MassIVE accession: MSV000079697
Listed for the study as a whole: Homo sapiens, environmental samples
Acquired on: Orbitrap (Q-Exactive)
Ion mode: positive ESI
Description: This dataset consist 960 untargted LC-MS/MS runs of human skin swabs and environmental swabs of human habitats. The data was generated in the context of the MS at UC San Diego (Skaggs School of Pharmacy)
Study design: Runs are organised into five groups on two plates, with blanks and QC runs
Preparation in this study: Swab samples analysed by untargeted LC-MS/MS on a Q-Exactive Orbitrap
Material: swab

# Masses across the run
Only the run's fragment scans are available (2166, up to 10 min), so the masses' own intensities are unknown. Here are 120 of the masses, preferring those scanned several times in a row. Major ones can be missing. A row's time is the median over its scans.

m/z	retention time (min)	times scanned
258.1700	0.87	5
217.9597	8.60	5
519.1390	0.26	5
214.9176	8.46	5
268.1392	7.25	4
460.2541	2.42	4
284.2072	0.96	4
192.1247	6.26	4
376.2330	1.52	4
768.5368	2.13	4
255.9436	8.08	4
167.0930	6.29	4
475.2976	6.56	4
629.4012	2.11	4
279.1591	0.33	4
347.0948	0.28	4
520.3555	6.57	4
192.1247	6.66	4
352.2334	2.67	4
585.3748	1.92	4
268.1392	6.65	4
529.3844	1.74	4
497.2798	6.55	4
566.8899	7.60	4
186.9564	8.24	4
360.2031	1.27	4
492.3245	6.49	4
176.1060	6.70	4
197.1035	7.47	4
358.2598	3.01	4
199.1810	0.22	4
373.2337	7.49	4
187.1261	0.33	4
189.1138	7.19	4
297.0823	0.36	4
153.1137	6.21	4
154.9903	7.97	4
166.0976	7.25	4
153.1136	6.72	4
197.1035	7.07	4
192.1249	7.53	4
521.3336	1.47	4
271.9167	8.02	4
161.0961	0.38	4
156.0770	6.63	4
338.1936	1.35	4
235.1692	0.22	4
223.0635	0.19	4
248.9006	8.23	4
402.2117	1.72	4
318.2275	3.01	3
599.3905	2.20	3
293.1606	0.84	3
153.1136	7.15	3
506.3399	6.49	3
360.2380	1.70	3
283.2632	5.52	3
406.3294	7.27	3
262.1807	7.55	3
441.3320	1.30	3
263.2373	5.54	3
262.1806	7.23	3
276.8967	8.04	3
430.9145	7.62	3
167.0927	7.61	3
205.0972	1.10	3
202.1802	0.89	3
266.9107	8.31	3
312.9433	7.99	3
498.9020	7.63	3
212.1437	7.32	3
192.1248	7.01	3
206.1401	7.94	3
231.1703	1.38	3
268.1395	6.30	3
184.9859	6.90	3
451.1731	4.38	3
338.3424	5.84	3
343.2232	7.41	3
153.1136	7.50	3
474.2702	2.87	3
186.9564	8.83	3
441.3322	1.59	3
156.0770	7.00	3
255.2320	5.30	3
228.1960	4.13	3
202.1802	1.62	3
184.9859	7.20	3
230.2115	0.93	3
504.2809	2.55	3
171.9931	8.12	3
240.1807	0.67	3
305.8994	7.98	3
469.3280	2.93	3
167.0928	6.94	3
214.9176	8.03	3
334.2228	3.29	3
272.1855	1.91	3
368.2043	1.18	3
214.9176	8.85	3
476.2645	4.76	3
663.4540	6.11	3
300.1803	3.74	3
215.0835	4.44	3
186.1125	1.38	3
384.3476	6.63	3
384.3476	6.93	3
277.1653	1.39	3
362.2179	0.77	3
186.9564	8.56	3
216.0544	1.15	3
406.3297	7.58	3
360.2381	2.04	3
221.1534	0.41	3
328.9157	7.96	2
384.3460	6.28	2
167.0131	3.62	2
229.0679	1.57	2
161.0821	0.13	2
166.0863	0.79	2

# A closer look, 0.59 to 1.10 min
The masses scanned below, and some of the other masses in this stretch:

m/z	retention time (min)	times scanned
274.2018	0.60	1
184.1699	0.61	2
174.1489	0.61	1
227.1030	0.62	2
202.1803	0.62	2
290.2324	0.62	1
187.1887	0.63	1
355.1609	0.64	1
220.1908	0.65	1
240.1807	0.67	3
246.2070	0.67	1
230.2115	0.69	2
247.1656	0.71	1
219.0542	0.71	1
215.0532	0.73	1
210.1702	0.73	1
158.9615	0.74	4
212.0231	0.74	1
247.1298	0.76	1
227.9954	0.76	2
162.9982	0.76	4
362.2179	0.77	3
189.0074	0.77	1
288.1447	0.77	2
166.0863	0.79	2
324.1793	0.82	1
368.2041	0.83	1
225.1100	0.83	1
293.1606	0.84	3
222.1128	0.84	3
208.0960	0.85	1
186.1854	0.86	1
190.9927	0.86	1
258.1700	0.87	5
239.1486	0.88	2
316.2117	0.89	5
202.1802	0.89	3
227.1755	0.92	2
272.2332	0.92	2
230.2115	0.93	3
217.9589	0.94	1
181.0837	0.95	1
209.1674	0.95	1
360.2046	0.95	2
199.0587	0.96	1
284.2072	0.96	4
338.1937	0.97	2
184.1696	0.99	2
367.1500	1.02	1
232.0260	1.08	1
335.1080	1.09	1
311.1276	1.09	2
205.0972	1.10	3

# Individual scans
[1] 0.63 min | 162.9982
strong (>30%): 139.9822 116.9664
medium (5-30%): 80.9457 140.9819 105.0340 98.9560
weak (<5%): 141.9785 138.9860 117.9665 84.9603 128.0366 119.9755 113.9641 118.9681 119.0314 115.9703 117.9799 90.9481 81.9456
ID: Reads as inorganic or metal-containing ion.

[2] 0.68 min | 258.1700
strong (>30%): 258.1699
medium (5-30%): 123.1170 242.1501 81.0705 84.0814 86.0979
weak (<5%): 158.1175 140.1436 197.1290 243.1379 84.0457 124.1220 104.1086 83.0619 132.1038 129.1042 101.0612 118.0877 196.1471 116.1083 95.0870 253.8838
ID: Best ion formula, uncertain: C13H24NO4+. A better scan would help confirm this.
Annotated peaks: 258.1699 C13H24NO4+ (precursor); 158.1175 C8H16NO2+ (loss of C5H8O2); 140.1436 C9H18N+ (loss of C4H6O4); 84.0814 C5H10N+ (loss of C8H14O4); 81.0705 C6H9+ (loss of C7H15NO4)

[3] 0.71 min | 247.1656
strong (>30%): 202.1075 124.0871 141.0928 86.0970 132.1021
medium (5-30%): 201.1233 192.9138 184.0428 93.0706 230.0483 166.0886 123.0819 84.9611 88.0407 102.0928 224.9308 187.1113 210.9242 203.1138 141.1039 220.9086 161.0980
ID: Best ion formula, uncertain: C11H23N2O4+. This ion alone may not settle the call.

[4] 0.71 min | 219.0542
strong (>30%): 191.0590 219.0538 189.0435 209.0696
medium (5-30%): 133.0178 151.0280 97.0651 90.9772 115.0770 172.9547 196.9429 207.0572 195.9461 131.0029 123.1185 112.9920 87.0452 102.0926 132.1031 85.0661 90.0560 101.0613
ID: Probably not a sample metabolite as such: iron adduct ion, FeC5H15N4O2+.

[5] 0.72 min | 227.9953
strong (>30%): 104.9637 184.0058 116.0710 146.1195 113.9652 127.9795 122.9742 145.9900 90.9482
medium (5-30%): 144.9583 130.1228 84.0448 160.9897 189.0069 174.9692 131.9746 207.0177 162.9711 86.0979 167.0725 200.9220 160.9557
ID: Reads as inorganic or metal-containing ion.

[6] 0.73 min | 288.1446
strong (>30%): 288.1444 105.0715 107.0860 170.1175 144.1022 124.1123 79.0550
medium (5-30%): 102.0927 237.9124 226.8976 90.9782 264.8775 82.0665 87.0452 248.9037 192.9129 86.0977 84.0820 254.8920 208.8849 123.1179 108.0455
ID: Likely formula C13H21NO6 ([M+H]+, ion C13H22NO6+). Likely class: Carboxylic acids and derivatives. A better scan would help confirm this.
Annotated peaks: 288.1444 C13H22NO6+ (precursor); 170.1175 C9H16NO2+ (loss of C4H6O4); 144.1022 C7H14NO2+ (loss of C6H8O4); 124.1123 C8H14N+ (loss of C5H8O6); 108.0455 C6H6NO+ (loss of C7H16O5); 107.0860 C8H11+ (loss of C5H11NO6); 87.0452 C4H7O2+; 79.0550 C6H7+

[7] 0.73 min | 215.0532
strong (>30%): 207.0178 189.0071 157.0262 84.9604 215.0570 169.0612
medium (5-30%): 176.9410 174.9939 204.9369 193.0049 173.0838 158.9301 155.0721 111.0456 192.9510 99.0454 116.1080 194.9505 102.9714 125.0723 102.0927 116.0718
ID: Best ion formula, uncertain: C7H12NaO6+. This spectrum alone may not be enough to confirm it. Some main peaks are unassigned, so the spectrum may be mixed.

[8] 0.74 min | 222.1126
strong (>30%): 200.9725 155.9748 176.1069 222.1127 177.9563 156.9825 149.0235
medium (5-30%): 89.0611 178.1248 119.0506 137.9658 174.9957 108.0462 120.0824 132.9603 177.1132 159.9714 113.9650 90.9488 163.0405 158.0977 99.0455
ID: Best ion formula, uncertain: C12H16NO3+. A better scan would help confirm this. Some main peaks are unassigned, so the spectrum may be mixed.

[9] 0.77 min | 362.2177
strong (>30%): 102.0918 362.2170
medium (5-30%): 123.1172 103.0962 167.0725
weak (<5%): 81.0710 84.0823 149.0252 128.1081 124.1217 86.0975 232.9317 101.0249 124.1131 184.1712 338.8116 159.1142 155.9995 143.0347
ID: Fragments with one fitting formula: 102.0918 C5H12NO+. Candidate ion formulas, none certain: C17H32NO7+ 0.44.

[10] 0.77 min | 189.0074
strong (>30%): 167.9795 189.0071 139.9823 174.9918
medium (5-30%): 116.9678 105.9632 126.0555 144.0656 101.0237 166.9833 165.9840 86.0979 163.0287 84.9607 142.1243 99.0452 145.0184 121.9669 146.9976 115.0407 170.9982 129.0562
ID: Reads as inorganic or metal-containing ion.

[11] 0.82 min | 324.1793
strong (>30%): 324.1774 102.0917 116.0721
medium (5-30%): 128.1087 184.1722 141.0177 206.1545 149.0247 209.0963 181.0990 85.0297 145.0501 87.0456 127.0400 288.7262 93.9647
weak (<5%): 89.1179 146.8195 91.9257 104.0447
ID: Tentatively CC1(C)CC(OC(=O)CCC(=O)O)CC(C)(C)N1CCO (C15H27NO5, [M+Na]+). This ion alone may not settle the call.
Annotated peaks: 324.1774 C15H27NNaO5+ (precursor); 206.1545 C13H20NO+; 145.0501 C6H9O4+ (loss of C9H18NNaO); 141.0177 C6H5O4+; 127.0400 C6H7O3+ (loss of C9H20NNaO2); 102.0917 C5H12NO+

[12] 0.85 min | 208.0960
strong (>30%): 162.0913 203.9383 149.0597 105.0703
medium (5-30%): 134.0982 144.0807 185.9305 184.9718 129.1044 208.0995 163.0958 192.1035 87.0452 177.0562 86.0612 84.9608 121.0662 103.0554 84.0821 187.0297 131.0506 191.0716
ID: Neutral losses: CH2O2 to 162.0913, CH2O2 + H2O to 144.0807. Fragments with one fitting formula: 144.0807 C10H10N+, 105.0703 C8H9+.

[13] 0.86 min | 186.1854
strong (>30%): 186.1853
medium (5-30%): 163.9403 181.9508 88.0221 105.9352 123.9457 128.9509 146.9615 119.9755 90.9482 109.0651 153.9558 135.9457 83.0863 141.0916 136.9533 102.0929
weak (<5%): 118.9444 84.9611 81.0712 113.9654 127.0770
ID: Reads as inorganic or metal-containing ion.

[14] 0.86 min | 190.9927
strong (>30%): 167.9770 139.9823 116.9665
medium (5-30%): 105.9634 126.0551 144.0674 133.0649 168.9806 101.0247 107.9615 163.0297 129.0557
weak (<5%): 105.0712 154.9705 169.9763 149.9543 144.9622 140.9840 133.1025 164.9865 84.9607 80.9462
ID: Reads as inorganic or metal-containing ion.

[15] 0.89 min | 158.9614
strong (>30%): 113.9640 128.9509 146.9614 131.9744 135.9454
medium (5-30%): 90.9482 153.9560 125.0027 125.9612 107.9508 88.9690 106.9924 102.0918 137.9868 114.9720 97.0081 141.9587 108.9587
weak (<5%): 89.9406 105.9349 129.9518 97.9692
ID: Reads as salt cluster ion.

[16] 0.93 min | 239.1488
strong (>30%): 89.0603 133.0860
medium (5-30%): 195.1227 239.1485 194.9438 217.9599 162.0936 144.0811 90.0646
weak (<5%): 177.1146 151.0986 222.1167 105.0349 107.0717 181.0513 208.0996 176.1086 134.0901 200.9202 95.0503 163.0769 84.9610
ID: [M+H]+ of C10H22O6; a weak lead is pentaethylene glycol, OCCOCCOCCOCCOCCO or something close to it. A better scan would help confirm this.
Candidates for C10H22O6 [M+H]+, with the chance of each: pentaethylene glycol, OCCOCCOCCOCCOCCO (0.46); something else (0.54)
Annotated peaks: 239.1485 C10H23O6+ (precursor); 195.1227 C8H19O5+ (loss of C2H4O); 133.0860 C6H13O3+ (loss of C4H10O3); 89.0603 C4H9O2+ (loss of C6H14O4)

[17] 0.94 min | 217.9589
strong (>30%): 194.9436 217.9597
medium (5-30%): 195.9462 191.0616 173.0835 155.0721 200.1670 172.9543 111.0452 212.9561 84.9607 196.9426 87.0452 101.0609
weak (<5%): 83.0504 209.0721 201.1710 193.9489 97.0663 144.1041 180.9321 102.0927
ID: Reads as inorganic or metal-containing ion.

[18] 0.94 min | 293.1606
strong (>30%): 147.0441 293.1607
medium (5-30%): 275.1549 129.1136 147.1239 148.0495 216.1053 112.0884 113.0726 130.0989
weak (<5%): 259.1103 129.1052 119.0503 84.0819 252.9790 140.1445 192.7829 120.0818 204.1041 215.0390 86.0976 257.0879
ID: Likely formula C14H20N4O3 ([M+H]+, ion C14H21N4O3+). A better scan would help confirm this.
Candidates for C14H20N4O3 [M+H]+, with the chance of each: N=C(N)NCC(O)CCNC(=O)C=Cc1ccc(O)cc1 (0.22); NC(N)=NCCC(O)CNC(=O)C=Cc1ccc(O)cc1 (0.03); something else (0.75)
Annotated peaks: 293.1607 C14H21N4O3+ (precursor); 147.1239 C5H15N4O+ (loss of C9H6O2); 147.0441 C9H7O2+ (loss of C5H14N4O); 129.1136 C5H13N4+ (loss of C9H8O3)

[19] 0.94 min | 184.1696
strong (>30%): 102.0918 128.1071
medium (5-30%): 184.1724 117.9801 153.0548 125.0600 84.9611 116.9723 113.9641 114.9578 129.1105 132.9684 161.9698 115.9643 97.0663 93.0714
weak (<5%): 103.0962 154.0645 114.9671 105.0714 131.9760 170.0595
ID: Likely formula C11H21NO ([M+H]+, ion C11H22NO+).
Annotated peaks: 128.1071 C7H14NO+ (loss of C4H8); 102.0918 C5H12NO+ (loss of C6H10)

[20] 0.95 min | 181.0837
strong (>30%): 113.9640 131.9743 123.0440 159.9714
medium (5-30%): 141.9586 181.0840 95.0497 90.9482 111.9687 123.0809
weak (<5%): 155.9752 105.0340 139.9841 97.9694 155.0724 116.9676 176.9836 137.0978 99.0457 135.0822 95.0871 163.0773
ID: Reads as inorganic or metal-containing ion. A better scan would help confirm this.

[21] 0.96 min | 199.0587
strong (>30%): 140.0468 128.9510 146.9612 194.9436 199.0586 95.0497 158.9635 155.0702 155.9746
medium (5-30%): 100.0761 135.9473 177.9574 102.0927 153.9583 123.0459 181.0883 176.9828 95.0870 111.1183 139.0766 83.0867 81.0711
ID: Neutral losses: CO2 to 155.0702. Fragments with one fitting formula: 155.0702 C8H11O3+, 95.0497 C6H7O+.

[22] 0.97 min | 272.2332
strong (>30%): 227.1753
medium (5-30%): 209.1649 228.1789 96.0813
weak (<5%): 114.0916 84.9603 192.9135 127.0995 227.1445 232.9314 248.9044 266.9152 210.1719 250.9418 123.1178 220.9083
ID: Neutral losses: C2H7N to 227.1753. Fragments with one fitting formula: 96.0813 C6H10N+. Candidate ion formulas, none certain: C14H30N3O2+ 0.22.

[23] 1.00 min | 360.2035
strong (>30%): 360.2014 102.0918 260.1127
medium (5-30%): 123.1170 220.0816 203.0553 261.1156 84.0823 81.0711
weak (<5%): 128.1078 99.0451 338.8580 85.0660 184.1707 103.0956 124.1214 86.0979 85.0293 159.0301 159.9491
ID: Best ion formula, uncertain: C17H30NO7+. A better scan would help confirm this.
Annotated peaks: 360.2014 C17H30NO7+ (precursor); 260.1127 C11H18NO6+ (loss of C6H12O); 220.0816 C8H14NO6+ (loss of C9H16O); 203.0553 C8H11O6+ (loss of C9H19NO); 102.0918 C5H12NO+

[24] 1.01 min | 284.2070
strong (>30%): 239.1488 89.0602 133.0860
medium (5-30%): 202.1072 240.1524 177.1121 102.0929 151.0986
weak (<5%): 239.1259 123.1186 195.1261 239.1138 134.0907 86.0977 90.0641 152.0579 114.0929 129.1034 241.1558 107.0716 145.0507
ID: Likely formula C12H26O6 ([M+NH4]+, ion C12H30NO6+). A better scan would help confirm this.
Annotated peaks: 239.1488 C10H23O6+ (loss of C2H7N); 133.0860 C6H13O3+; 89.0602 C4H9O2+

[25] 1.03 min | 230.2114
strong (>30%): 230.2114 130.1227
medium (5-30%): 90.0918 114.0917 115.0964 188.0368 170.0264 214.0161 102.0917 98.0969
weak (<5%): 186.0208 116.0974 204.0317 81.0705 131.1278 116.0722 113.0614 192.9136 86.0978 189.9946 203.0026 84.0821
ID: Best ion formula, uncertain: C13H28NO2+.
Annotated peaks: 230.2114 C13H28NO2+ (precursor); 130.1227 C7H16NO+ (loss of C6H12O); 114.0917 C6H12NO+ (loss of C7H16O); 102.0917 C5H12NO+ (loss of C8H16O); 98.0969 C6H12N+ (loss of C7H16O2); 90.0918 C4H12NO+ (loss of C9H16O); 81.0705 C6H9+

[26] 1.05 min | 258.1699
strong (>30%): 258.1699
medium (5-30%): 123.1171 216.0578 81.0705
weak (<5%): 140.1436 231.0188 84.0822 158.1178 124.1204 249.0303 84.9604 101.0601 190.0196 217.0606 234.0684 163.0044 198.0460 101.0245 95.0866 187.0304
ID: Best ion formula, uncertain: C13H24NO4+. A better scan would help confirm this.
Candidates for C13H23NO4 [M+H]+, with the chance of each: COC(=O)C1CC(C)(C)N(OC(C)=O)C(C)(C)C1 (0.10); something else (0.90)
Annotated peaks: 258.1699 C13H24NO4+ (precursor); 158.1178 C8H16NO2+ (loss of C5H8O2); 140.1436 C9H18N+ (loss of C4H6O4); 101.0601 C5H9O2+ (loss of C8H15NO2); 81.0705 C6H9+ (loss of C7H15NO4)

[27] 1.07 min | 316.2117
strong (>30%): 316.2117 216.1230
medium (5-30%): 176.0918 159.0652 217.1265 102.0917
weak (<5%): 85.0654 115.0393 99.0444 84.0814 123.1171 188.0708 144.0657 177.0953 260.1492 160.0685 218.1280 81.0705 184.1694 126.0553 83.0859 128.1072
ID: Tentatively COC(=O)CCC(=O)OCCN1C(C)(C)CC(O)CC1(C)C (C16H29NO5, [M+H]+).
Candidates for C16H29NO5 [M+H]+, with the chance of each: COC(=O)CCC(=O)OCCN1C(C)(C)CC(O)CC1(C)C (0.65); C=C(CC(=O)OC)OOCCN1C(C)(C)CC(O)CC1(C)C (0.06); COC(=O)CCC(=O)OCCN1C(C)(C)CCC(O)C1(C)C (0.03); something else (0.26)
Annotated peaks: 316.2117 C16H30NO5+ (precursor); 216.1230 C10H18NO4+ (loss of C6H12O); 176.0918 C7H14NO4+ (loss of C9H16O); 159.0652 C7H11O4+ (loss of C9H19NO); 115.0393 C5H7O3+; 102.0917 C5H12NO+; 99.0444 C5H7O2+; 85.0654 C5H9O+; 84.0814 C5H10N+

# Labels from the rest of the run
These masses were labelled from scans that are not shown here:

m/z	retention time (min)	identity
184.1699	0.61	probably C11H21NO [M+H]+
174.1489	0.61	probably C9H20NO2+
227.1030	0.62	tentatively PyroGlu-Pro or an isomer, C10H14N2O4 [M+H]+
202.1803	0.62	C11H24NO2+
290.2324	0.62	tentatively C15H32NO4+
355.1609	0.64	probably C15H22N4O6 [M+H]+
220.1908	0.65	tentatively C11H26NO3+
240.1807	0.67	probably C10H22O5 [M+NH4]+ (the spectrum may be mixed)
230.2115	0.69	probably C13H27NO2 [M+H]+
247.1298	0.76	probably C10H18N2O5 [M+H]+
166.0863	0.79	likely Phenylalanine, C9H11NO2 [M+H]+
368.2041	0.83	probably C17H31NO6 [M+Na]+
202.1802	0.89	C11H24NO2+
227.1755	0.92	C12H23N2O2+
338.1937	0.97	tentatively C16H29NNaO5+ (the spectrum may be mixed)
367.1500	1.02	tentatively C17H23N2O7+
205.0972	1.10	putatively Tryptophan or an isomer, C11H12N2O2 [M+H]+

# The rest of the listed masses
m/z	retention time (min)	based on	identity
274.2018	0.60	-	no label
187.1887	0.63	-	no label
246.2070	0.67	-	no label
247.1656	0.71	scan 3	tentatively C11H23N2O4+
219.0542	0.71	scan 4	probably an iron adduct ion
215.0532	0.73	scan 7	tentatively C7H12NaO6+ (the spectrum may be mixed)
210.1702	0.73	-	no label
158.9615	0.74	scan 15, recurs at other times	probably a salt cluster ion (perhaps background, or a peak's tail)
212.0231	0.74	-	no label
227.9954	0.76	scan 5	probably an inorganic or metal-containing ion
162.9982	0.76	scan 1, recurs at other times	probably an inorganic or metal-containing ion (perhaps background, or a peak's tail)
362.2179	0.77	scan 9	no label
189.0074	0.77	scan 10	probably an inorganic or metal-containing ion
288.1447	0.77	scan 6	probably C13H21NO6 [M+H]+
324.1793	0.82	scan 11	tentatively CC1(C)CC(OC(=O)CCC(=O)O)CC(C)(C)N1CCO, C15H27NO5 [M+Na]+, usually a lab contaminant
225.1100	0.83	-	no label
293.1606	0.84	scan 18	probably C14H20N4O3 [M+H]+
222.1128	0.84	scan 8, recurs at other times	tentatively C12H16NO3+ (the spectrum may be mixed) (perhaps background, or a peak's tail)
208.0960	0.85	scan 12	no label
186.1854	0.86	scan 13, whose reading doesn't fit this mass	no label
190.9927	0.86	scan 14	probably an inorganic or metal-containing ion
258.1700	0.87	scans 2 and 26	tentatively C13H24NO4+
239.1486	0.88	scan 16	tentatively pentaethylene glycol or an isomer, C10H22O6 [M+H]+, usually a lab contaminant
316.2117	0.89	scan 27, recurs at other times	tentatively COC(=O)CCC(=O)OCCN1C(C)(C)CC(O)CC1(C)C, C16H29NO5 [M+H]+, usually a lab contaminant (perhaps background, or a peak's tail)
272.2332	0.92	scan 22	no label
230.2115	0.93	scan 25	tentatively C13H28NO2+
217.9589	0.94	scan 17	probably an inorganic or metal-containing ion
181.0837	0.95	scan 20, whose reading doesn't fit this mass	no label
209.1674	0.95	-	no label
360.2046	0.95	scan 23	tentatively C17H30NO7+
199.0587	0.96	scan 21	no label
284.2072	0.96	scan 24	probably C12H26O6 [M+NH4]+
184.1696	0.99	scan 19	probably C11H21NO [M+H]+
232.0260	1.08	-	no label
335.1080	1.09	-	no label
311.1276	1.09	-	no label